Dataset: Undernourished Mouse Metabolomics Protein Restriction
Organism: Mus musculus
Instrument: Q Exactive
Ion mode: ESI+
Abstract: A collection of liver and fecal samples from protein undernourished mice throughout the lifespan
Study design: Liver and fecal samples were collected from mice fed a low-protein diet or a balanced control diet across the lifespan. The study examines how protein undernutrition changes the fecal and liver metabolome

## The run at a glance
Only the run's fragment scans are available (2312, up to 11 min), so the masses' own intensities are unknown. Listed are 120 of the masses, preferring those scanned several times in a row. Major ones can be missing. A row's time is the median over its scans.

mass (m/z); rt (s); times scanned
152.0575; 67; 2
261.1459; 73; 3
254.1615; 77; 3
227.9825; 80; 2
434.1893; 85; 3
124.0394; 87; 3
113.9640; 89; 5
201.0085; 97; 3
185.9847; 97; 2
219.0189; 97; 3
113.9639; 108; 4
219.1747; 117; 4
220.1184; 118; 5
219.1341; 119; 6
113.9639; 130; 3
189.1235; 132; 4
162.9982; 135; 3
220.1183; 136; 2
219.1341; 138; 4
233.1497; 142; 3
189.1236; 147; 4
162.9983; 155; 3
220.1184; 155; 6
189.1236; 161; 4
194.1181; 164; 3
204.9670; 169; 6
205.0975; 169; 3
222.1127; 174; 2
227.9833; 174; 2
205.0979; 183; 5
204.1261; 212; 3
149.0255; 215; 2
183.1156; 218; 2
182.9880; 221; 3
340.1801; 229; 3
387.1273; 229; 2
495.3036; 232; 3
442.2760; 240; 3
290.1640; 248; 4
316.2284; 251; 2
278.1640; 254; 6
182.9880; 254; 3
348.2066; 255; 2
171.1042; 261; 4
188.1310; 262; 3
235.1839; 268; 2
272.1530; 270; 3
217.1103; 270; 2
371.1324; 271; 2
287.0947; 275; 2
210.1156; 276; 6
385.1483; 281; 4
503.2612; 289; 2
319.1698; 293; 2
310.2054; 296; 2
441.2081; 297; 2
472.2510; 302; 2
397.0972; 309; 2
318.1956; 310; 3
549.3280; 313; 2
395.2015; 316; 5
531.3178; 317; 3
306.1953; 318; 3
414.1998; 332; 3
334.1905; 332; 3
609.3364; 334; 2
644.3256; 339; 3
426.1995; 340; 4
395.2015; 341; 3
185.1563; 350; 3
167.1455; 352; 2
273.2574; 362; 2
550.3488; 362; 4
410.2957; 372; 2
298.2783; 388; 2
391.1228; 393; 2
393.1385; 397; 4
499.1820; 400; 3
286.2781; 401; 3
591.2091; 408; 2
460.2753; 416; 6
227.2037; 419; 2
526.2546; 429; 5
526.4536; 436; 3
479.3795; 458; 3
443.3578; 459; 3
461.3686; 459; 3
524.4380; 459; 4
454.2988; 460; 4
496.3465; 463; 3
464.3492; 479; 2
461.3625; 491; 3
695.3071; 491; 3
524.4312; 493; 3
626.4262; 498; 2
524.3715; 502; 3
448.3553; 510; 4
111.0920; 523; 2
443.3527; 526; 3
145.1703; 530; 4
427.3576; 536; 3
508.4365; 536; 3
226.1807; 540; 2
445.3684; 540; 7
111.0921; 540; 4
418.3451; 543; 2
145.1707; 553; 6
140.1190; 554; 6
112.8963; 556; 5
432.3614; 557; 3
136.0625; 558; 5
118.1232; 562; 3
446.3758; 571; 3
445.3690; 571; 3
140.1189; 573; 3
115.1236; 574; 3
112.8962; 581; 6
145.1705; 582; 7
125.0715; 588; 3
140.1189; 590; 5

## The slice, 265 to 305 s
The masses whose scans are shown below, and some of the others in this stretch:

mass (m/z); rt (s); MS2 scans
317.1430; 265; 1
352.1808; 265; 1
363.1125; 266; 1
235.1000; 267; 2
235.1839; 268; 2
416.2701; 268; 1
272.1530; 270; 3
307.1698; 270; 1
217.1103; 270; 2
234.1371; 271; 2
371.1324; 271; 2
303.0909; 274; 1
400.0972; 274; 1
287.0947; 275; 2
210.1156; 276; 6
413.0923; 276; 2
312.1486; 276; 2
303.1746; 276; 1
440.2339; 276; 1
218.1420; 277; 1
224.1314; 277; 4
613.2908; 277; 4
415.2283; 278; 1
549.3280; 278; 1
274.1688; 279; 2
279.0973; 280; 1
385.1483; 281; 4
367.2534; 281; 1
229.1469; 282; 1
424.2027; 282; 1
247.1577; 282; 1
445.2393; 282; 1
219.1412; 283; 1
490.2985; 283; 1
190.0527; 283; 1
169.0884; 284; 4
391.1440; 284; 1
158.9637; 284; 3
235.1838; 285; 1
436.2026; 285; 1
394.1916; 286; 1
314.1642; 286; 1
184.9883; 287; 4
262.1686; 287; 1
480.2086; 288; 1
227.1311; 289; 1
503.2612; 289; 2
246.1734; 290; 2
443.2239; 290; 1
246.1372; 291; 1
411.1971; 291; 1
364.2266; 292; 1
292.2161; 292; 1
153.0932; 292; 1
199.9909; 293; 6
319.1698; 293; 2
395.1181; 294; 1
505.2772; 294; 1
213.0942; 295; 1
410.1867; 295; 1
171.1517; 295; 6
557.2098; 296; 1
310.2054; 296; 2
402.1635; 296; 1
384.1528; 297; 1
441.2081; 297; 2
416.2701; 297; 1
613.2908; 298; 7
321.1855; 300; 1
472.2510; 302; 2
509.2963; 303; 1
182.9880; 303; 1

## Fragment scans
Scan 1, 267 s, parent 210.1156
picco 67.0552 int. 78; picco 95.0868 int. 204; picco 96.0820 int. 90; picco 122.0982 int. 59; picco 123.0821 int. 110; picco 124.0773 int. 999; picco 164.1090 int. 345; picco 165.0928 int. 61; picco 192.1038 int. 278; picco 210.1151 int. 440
Ion formula probably C11H16NO3+. This scan alone may not settle the call. Confidence 0.74.
Assigned peaks: 210.1151 precursor; 192.1038 C11H14NO2+ (loss of H2O); 165.0928 C10H13O2+ (loss of CH3NO); 164.1090 C10H14NO+ (loss of CH2O2); 124.0773 C7H10NO+ (loss of C4H6O2); 123.0821 C8H11O+ (loss of C3H5NO2); 122.0982 C8H12N+ (loss of C3H4O3); 96.0820 C6H10N+ (loss of C5H6O3); 95.0868 C7H11+ (loss of C4H5NO3); 67.0552 C5H7+ (loss of C6H9NO3)

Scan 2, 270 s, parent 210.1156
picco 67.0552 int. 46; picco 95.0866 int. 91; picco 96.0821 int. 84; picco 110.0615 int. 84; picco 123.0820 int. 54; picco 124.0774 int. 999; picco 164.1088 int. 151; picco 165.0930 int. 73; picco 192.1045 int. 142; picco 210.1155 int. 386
Ion formula probably C11H16NO3+. This scan alone may not settle the call. Confidence 0.87.
Assigned peaks: 165.0930 C10H13O2+ (loss of CH3NO); 164.1088 C10H14NO+ (loss of CH2O2); 124.0774 C7H10NO+ (loss of C4H6O2); 123.0820 C8H11O+ (loss of C3H5NO2); 110.0615 C6H8NO+ (loss of C5H8O2); 96.0821 C6H10N+ (loss of C5H6O3); 95.0866 C7H11+ (loss of C4H5NO3); 67.0552 C5H7+ (loss of C6H9NO3)

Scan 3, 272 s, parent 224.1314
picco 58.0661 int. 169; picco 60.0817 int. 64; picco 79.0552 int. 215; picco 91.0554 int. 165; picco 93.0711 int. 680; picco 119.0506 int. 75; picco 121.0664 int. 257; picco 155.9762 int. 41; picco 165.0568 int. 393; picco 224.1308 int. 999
Ion formula probably C12H18NO3+. This scan alone may not settle the call. Confidence 0.68.
Assigned peaks: 224.1308 precursor; 165.0568 C9H9O3+ (loss of C3H9N); 121.0664 C8H9O+ (loss of C4H9NO2); 119.0506 C8H7O+ (loss of C4H11NO2); 93.0711 C7H9+ (loss of C5H9NO3); 91.0554 C7H7+ (loss of C5H11NO3); 79.0552 C6H7+ (loss of C6H11NO3); 60.0817 C3H10N+ (loss of C9H8O3); 58.0661 C3H8N+ (loss of C9H10O3)

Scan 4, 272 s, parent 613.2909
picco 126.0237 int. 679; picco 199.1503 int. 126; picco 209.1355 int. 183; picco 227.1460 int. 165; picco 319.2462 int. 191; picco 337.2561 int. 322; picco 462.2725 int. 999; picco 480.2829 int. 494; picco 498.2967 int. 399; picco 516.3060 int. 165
Tentatively 3-Sulfocholyltaurine, CC(CCC(=O)NCCS(=O)(=O)O)C1CCC2C3C(O)CC4CC(OS(=O)(=O)O)CCC4(C)C3CC(O)C12C or a related isomer (C26H45NO10S2, [M+NH4]+). Confidence 0.52. Likely class: Steroids and steroid derivatives.
Assigned peaks: 209.1355 C13H21S+; 126.0237 C2H8NO3S+
Structure candidates for C26H45NO10S2 [M+NH4]+, most likely first: 3-Sulfocholyltaurine, CC(CCC(=O)NCCS(=O)(=O)O)C1CCC2C3C(O)CC4CC(OS(=O)(=O)O)CCC4(C)C3CC(O)C12C (0.26); CC(CCC(=O)NCCS(=O)(=O)O)C1CCC2C3C(OS(=O)(=O)O)CC4CC(O)CCC4(C)C3CC(O)C12C (0.16); other (0.58)

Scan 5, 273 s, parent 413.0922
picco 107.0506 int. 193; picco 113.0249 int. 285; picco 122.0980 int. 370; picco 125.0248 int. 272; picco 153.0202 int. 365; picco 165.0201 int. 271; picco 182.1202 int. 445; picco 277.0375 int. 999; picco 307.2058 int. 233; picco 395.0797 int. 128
Likely formula C21H16O9 ([M+H]+, ion C21H17O9+). This scan alone may not settle the call. Confidence 0.83.
Assigned peaks: 395.0797 C21H15O8+ (loss of H2O); 277.0375 C13H9O7+ (loss of C8H8O2); 165.0201 C8H5O4+; 153.0202 C7H5O4+; 125.0248 C6H5O3+; 113.0249 C5H5O3+; 107.0506 C7H7O+

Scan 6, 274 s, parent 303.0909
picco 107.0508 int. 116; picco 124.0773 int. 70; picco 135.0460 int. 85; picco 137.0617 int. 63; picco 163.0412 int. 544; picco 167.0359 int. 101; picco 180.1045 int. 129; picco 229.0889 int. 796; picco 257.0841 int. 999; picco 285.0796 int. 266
Precursor loses H2O to 285.0796, CH2O2 to 257.0841, C2H2O3 to 229.0889. Ranked ion formulas (unconfirmed): C13H19O6S+ 0.36.

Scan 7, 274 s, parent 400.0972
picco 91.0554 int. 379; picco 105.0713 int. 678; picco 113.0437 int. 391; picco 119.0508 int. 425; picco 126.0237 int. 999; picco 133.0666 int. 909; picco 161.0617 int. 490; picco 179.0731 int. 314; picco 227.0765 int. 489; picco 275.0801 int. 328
Ion formula probably C18H19NNaO8+. Another ion of the same compound would help confirm this. Confidence 0.78.
Assigned peaks: 161.0617 C10H9O2+; 133.0666 C9H9O+; 119.0508 C8H7O+; 105.0713 C8H9+; 91.0554 C7H7+

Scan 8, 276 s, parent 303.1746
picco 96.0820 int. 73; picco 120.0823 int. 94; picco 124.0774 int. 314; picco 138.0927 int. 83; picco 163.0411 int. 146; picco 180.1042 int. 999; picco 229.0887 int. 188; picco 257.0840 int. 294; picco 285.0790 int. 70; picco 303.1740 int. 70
Low-mass fragments fit 124.0774 C7H10NO+, 96.0820 C6H10N+. Ranked ion formulas (unconfirmed): C14H27N2O3S+ 0.27.

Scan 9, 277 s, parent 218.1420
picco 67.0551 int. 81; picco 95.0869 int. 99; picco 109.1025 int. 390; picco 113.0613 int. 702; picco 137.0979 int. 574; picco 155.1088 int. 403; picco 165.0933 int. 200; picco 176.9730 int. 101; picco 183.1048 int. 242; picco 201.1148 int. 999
Ion formula C10H20NO4+; adduct and structure open. This scan alone may not settle the call.

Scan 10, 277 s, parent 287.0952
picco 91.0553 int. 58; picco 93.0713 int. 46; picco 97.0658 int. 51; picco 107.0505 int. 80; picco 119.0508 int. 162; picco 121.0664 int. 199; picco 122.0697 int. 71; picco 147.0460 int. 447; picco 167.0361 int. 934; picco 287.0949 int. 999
Ion formula probably C16H15O5+. This scan alone may not settle the call.

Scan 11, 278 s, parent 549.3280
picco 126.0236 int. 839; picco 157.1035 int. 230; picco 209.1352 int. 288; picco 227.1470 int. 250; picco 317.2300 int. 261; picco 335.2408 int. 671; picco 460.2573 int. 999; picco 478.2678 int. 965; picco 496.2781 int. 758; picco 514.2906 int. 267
Likely formula C26H45NO8S ([M+NH4]+, ion C26H49N2O8S+). Confidence 0.82. Likely class: Steroids and steroid derivatives.
Assigned peaks: 496.2781 C26H42NO6S+ (loss of 2 H2O + NH3); 478.2678 C26H40NO5S+; 460.2573 C26H38NO4S+; 317.2300 C17H33O5+; 227.1470 C13H23OS+; 157.1035 C9H17S+; 126.0236 C2H8NO3S+
Structure candidates for C26H45NO8S [M+NH4]+, most likely first: CC(CCC(=O)NCCS(=O)(=O)O)C1CCC2(O)C3C(O)CC4CC(O)CC(O)C4(C)C3CCC12C (0.07); CC(CCC(=O)NCCS(=O)(=O)O)C1CCC2C3C(O)CC4C(O)C(O)CCC4(C)C3CC(O)C12C (0.04); other (0.89)

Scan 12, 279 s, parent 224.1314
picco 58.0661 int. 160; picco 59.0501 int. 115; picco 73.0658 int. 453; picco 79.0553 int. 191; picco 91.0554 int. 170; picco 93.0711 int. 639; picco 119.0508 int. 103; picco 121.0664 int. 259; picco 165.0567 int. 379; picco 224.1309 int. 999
Ion formula probably C12H18NO3+. This scan alone may not settle the call. Confidence 0.76.
Assigned peaks: 224.1309 precursor; 165.0567 C9H9O3+ (loss of C3H9N); 121.0664 C8H9O+ (loss of C4H9NO2); 119.0508 C8H7O+ (loss of C4H11NO2); 93.0711 C7H9+ (loss of C5H9NO3); 91.0554 C7H7+ (loss of C5H11NO3); 79.0553 C6H7+ (loss of C6H11NO3); 73.0658 C4H9O+ (loss of C8H9NO2); 59.0501 C3H7O+ (loss of C9H11NO2); 58.0661 C3H8N+ (loss of C9H10O3)

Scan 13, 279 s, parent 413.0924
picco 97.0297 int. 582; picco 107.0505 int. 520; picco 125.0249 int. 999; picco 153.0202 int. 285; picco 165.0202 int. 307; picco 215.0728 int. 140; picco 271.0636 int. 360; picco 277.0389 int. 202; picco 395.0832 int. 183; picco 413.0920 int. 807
Ion formula probably C21H17O9+. This scan alone may not settle the call. Confidence 0.74.
Assigned peaks: 413.0920 precursor; 271.0636 C15H11O5+ (loss of C6H6O4); 215.0728 C13H11O3+ (loss of C8H6O6); 165.0202 C8H5O4+; 153.0202 C7H5O4+; 125.0249 C6H5O3+; 107.0505 C7H7O+; 97.0297 C5H5O2+

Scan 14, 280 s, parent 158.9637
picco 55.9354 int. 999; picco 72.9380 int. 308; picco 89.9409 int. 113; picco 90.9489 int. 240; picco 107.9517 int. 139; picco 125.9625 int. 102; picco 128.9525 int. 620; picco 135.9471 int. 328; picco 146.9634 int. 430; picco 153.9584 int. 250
Reads as salt cluster ion. Confidence 0.80.

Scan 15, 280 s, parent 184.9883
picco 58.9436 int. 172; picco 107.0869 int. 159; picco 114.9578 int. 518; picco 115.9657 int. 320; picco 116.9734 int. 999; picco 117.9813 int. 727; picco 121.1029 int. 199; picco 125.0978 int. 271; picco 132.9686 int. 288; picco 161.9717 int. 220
Reads as inorganic or metal-containing ion. Confidence 0.80.

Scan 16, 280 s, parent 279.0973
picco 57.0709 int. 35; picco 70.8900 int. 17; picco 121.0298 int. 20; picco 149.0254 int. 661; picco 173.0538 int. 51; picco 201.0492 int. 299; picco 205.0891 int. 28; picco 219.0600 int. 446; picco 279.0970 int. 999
Precursor loses C6H6 to 201.0492. Low-mass fragments fit 57.0709 C4H9+.

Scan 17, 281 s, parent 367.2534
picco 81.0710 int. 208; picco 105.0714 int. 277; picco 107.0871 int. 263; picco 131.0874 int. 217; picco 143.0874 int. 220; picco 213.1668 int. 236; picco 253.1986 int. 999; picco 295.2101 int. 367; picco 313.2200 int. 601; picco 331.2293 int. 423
Likely formula C21H34O5 ([M+H]+, ion C21H35O5+). Confidence 0.96. Likely class: Steroids and steroid derivatives.
Assigned peaks: 331.2293 C21H31O3+ (loss of 2 H2O); 313.2200 C21H29O2+ (loss of 3 H2O); 143.0874 C11H11+; 131.0874 C10H11+; 107.0871 C8H11+; 105.0714 C8H9+; 81.0710 C6H9+
Structure candidates for C21H34O5 [M+H]+, most likely first: Cortolone, CC12CCC(O)CC1CCC1C2C(=O)CC2(C)C1CCC2(O)C(O)CO (0.08); CC(=O)C1(O)C(O)CC2C3CC(O)C4CC(O)CCC4(C)C3CCC21C (in silico) (0.05); other (0.87)

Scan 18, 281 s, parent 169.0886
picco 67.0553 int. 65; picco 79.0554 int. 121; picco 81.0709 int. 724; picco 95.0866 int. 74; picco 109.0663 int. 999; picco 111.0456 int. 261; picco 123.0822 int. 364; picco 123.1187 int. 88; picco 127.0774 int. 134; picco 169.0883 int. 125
Precursor loses C2H2O to 127.0774, CH2O2 to 123.0822, C2H4O2 to 109.0663. Low-mass fragments fit 127.0774 C7H11O2+, 123.0822 C8H11O+, 95.0866 C7H11+, 81.0709 C6H9+, 79.0554 C6H7+, 67.0553 C5H7+.

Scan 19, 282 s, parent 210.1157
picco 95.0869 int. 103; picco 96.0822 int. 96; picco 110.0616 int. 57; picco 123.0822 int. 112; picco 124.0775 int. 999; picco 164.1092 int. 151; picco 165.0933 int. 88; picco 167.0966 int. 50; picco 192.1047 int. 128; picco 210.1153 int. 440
Ion formula probably C11H16NO3+. This scan alone may not settle the call. Confidence 0.78.
Assigned peaks: 124.0775 C7H10NO+ (loss of C4H6O2); 123.0822 C8H11O+ (loss of C3H5NO2); 110.0616 C6H8NO+ (loss of C5H8O2); 96.0822 C6H10N+ (loss of C5H6O3); 95.0869 C7H11+ (loss of C4H5NO3)

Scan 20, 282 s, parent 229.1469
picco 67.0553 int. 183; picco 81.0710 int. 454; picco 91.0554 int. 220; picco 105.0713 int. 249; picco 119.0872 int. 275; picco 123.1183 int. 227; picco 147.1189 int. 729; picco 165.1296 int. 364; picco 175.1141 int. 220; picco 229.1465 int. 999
Tentatively the lipid FA 12:2;O2 (C12H20O4, [M+H]+). This scan alone may not settle the call. Confidence 0.69.
Assigned peaks: 147.1189 C11H15+; 123.1183 C9H15+ (loss of C3H6O4); 119.0872 C9H11+; 105.0713 C8H9+; 91.0554 C7H7+; 81.0710 C6H9+ (loss of C6H12O4); 67.0553 C5H7+ (loss of C7H14O4)

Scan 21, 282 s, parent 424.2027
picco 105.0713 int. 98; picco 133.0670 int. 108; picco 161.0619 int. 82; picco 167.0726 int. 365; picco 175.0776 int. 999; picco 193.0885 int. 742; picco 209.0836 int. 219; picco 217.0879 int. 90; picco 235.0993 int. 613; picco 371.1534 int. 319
Ranked ion formulas (unconfirmed): C26H31ClNO2+ 0.11.

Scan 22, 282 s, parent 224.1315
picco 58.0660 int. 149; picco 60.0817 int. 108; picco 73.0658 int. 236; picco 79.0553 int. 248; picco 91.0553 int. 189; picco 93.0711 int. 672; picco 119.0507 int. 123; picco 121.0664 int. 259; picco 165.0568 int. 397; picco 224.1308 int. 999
Ion formula probably C12H18NO3+. This scan alone may not settle the call. Confidence 0.67.
Assigned peaks: 224.1308 precursor; 165.0568 C9H9O3+ (loss of C3H9N); 121.0664 C8H9O+ (loss of C4H9NO2); 119.0507 C8H7O+ (loss of C4H11NO2); 93.0711 C7H9+ (loss of C5H9NO3); 91.0553 C7H7+ (loss of C5H11NO3); 79.0553 C6H7+ (loss of C6H11NO3); 73.0658 C4H9O+ (loss of C8H9NO2); 60.0817 C3H10N+ (loss of C9H8O3); 58.0660 C3H8N+ (loss of C9H10O3)

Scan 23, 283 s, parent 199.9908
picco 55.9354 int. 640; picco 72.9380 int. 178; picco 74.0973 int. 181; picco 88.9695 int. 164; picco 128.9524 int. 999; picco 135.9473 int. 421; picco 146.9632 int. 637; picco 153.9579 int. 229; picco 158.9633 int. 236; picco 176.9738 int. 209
Reads as inorganic or metal-containing ion. Confidence 0.80.

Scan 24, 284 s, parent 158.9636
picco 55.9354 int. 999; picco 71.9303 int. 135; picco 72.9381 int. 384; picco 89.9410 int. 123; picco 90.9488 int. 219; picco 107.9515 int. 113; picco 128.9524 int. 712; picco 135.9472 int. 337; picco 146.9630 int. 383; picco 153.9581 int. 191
Reads as salt cluster ion. Confidence 0.80.

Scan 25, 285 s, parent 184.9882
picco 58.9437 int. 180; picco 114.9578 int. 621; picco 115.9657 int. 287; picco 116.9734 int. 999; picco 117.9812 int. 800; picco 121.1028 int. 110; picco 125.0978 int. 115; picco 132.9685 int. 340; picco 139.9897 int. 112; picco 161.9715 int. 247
Reads as inorganic or metal-containing ion. Confidence 0.80.

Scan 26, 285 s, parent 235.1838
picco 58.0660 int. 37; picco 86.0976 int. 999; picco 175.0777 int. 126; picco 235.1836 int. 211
Likely formula C14H22N2O ([M+H]+, ion C14H23N2O+). This scan alone may not settle the call. Confidence 0.82.
Assigned peaks: 86.0976 C5H12N+ (loss of C9H11NO)

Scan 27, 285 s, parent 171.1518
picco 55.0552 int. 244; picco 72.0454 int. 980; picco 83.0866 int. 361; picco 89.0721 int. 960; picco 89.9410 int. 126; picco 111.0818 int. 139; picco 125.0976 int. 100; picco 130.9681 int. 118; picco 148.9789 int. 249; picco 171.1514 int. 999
Low-mass fragments fit 89.0721 C3H9N2O+, 83.0866 C6H11+, 72.0454 C3H6NO+, 55.0552 C4H7+.

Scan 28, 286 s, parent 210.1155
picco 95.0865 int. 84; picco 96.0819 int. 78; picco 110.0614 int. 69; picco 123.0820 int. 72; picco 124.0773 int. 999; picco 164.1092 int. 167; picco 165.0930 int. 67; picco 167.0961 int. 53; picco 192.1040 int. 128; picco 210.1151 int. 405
Ion formula probably C11H16NO3+. This scan alone may not settle the call. Confidence 0.73.
Assigned peaks: 210.1151 precursor; 192.1040 C11H14NO2+ (loss of H2O); 165.0930 C10H13O2+ (loss of CH3NO); 124.0773 C7H10NO+ (loss of C4H6O2); 123.0820 C8H11O+ (loss of C3H5NO2); 110.0614 C6H8NO+ (loss of C5H8O2); 96.0819 C6H10N+ (loss of C5H6O3); 95.0865 C7H11+ (loss of C4H5NO3)

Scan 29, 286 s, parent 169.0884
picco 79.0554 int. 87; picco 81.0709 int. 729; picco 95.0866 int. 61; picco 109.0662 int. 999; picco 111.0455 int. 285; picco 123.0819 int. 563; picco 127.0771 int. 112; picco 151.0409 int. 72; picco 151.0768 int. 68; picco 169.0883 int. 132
Likely formula C9H12O3 ([M+H]+, ion C9H13O3+). Confidence 0.77.
Assigned peaks: 151.0768 C9H11O2+ (loss of H2O); 127.0771 C7H11O2+ (loss of C2H2O); 123.0819 C8H11O+ (loss of CH2O2); 111.0455 C6H7O2+ (loss of C3H6O); 109.0662 C7H9O+ (loss of C2H4O2); 95.0866 C7H11+ (loss of C2H2O3); 81.0709 C6H9+ (loss of C3H4O3); 79.0554 C6H7+ (loss of C3H6O3)

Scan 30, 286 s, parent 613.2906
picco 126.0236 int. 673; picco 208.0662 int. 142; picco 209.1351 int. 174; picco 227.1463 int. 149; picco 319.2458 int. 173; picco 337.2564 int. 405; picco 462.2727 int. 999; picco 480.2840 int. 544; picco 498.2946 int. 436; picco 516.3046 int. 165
Tentatively 3-Sulfocholyltaurine, CC(CCC(=O)NCCS(=O)(=O)O)C1CCC2C3C(O)CC4CC(OS(=O)(=O)O)CCC4(C)C3CC(O)C12C or a related isomer (C26H45NO10S2, [M+NH4]+). Confidence 0.52.
Assigned peaks: 498.2946 C23H48NO6S2+ (loss of C3HNO4); 227.1463 C13H23OS+; 126.0236 C2H8NO3S+
Structure candidates for C26H45NO10S2 [M+NH4]+, most likely first: 3-Sulfocholyltaurine, CC(CCC(=O)NCCS(=O)(=O)O)C1CCC2C3C(O)CC4CC(OS(=O)(=O)O)CCC4(C)C3CC(O)C12C (0.26); CC(CCC(=O)NCCS(=O)(=O)O)C1CCC2C3C(OS(=O)(=O)O)CC4CC(O)CCC4(C)C3CC(O)C12C (0.16); other (0.58)

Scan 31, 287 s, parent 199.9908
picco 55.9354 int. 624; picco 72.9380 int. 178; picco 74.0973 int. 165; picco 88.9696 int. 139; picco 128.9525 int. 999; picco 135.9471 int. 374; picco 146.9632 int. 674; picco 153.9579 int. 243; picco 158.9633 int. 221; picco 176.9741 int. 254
Reads as inorganic or metal-containing ion. Confidence 0.80.

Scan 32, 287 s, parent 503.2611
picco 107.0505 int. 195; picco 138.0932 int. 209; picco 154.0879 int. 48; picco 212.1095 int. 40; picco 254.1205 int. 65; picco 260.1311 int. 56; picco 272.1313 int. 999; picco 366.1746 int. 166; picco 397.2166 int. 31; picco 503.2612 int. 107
Ion formula probably C30H35N2O5+. Confidence 0.64.
Assigned peaks: 254.1205 C16H16NO2+; 154.0879 C8H12NO2+; 138.0932 C8H12NO+; 107.0505 C7H7O+

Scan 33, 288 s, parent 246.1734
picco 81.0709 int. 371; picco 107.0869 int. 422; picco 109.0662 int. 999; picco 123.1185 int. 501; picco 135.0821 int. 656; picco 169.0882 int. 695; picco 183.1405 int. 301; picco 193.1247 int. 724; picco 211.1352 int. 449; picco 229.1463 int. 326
Ion formula probably C12H24NO4+. Another ion of the same compound would help confirm this. Confidence 0.84.
Assigned peaks: 229.1463 C12H21O4+ (loss of NH3); 211.1352 C12H19O3+ (loss of H2O + NH3); 193.1247 C12H17O2+ (loss of 2 H2O + NH3); 135.0821 C9H11O+; 123.1185 C9H15+ (loss of C3H9NO4); 109.0662 C7H9O+; 107.0869 C8H11+; 81.0709 C6H9+ (loss of C6H15NO4)

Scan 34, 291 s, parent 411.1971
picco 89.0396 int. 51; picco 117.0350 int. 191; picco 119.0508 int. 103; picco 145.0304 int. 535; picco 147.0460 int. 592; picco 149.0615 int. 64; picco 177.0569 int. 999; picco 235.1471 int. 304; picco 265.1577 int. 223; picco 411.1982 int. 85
Ion formula probably C23H27N2O5+. This scan alone may not settle the call. Confidence 0.72.
Assigned peaks: 149.0615 C9H9O2+; 147.0460 C9H7O2+; 145.0304 C9H5O2+; 119.0508 C8H7O+; 117.0350 C8H5O+; 89.0396 C7H5+
Structure candidates for C23H26N2O5 [M+H]+, most likely first: COc1cc(C=CC(=O)NCCCCNC(=O)C=Cc2ccc(O)cc2)ccc1O (0.10); Coumaroyl feruloylputrescine, COc1cc(C=CC(=O)N(CCCCN)C(=O)C=Cc2ccc(O)cc2)ccc1O (0.05); other (0.85)

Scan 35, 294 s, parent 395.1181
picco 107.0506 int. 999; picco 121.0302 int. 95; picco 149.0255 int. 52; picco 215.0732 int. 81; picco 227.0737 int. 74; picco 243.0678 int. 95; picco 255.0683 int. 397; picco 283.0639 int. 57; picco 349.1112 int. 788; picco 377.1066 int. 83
Likely formula C22H18O7 ([M+H]+, ion C22H19O7+). Confidence 0.97.
Assigned peaks: 377.1066 C22H17O6+ (loss of H2O); 349.1112 C21H17O5+ (loss of CH2O2); 255.0683 C15H11O4+ (loss of C7H8O3); 243.0678 C14H11O4+ (loss of C8H8O3); 121.0302 C7H5O2+; 107.0506 C7H7O+
Structure candidates for C22H18O7 [M+H]+, most likely first: O=C1c2c(O)cc(O)c(Cc3cccc(O)c3)c2OC(c2ccc(O)cc2)C1O (0.15); Gericudranin E, O=C1c2c(cc(O)c(Cc3ccc(O)cc3)c2O)OC(c2ccc(O)cc2)C1O (0.04); other (0.81)

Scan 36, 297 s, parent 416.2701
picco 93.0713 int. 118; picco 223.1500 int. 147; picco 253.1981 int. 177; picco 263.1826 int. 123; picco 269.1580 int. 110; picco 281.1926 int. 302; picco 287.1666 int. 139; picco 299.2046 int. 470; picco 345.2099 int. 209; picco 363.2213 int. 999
Likely formula C21H34O7 ([M+NH4]+, ion C21H38NO7+). Confidence 0.83.
Assigned peaks: 363.2213 C21H31O5+ (loss of 2 H2O + NH3); 345.2099 C21H29O4+; 287.1666 C18H23O3+; 281.1926 C20H25O+; 269.1580 C11H25O7+ (loss of C10H13N); 263.1826 C13H27O5+ (loss of C8H11NO2); 253.1981 C19H25+; 223.1500 C17H19+; 93.0713 C7H9+

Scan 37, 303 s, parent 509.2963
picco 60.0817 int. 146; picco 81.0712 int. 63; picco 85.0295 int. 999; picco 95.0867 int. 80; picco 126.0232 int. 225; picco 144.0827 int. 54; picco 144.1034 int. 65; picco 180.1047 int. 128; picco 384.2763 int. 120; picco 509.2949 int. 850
Low-mass fragments fit 95.0867 C7H11+, 85.0295 C4H5O2+, 81.0712 C6H9+, 60.0817 C3H10N+. Often a marker: 85.0295 (the acylcarnitine marker); isomers are possible.

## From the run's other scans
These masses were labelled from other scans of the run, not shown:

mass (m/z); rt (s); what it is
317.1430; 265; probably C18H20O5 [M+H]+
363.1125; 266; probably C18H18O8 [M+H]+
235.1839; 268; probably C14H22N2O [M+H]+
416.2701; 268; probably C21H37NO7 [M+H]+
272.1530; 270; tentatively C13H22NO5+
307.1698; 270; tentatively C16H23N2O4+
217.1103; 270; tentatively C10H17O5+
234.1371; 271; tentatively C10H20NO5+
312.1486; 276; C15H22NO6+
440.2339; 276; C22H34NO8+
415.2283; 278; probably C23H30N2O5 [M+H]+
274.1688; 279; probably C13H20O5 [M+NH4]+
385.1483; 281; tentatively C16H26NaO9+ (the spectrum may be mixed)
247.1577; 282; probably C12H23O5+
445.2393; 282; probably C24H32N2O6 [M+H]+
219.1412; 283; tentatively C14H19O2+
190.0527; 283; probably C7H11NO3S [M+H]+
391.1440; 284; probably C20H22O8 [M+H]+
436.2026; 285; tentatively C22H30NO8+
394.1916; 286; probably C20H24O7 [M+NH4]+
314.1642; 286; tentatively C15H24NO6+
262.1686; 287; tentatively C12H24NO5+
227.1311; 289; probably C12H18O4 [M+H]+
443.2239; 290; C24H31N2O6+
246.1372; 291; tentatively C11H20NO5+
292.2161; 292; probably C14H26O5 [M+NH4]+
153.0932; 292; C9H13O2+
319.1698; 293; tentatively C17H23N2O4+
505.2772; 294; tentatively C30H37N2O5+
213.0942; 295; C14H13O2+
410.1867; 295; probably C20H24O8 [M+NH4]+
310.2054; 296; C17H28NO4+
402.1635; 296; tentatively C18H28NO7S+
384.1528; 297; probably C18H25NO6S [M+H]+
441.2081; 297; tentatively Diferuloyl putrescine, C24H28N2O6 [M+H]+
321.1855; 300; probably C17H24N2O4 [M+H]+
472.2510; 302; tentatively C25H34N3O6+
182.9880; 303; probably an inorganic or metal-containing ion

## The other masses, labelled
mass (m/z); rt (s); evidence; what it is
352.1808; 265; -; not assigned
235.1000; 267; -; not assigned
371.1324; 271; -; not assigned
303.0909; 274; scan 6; not assigned
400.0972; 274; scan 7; tentatively C18H19NNaO8+
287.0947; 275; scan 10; tentatively C16H15O5+
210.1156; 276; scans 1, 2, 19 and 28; tentatively C11H16NO3+
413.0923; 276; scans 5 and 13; probably C21H16O9 [M+H]+
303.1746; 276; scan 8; not assigned
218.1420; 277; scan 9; probably C10H20NO4+
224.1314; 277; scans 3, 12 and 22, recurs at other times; tentatively C12H18NO3+ (perhaps background, or a peak's tail)
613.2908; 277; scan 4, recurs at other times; tentatively 3-Sulfocholyltaurine or an isomer, C26H45NO10S2 [M+NH4]+ (perhaps background, or a peak's tail)
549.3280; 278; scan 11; probably C26H45NO8S [M+NH4]+
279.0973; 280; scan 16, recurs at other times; not assigned (perhaps background, or a peak's tail)
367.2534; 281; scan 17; probably C21H34O5 [M+H]+
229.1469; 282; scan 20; tentatively FA 12:2;O2, C12H20O4 [M+H]+
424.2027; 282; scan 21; not assigned
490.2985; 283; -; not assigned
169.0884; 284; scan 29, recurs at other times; probably C9H12O3 [M+H]+ (perhaps background, or a peak's tail)
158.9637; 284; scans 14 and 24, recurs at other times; probably a salt cluster ion (perhaps background, or a peak's tail)
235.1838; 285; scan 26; probably C14H22N2O [M+H]+
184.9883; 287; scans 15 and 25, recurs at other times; probably an inorganic or metal-containing ion (perhaps background, or a peak's tail)
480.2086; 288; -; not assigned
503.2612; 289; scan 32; tentatively C30H35N2O5+
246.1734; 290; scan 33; tentatively C12H24NO4+
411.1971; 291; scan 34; tentatively C23H27N2O5+
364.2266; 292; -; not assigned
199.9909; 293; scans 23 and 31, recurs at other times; probably an inorganic or metal-containing ion (perhaps background, or a peak's tail)
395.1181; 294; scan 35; probably C22H18O7 [M+H]+
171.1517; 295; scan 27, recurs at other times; not assigned (perhaps background, or a peak's tail)
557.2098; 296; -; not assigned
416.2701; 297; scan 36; probably C21H34O7 [M+NH4]+
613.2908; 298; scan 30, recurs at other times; tentatively 3-Sulfocholyltaurine or an isomer, C26H45NO10S2 [M+NH4]+ (perhaps background, or a peak's tail)
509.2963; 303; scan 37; not assigned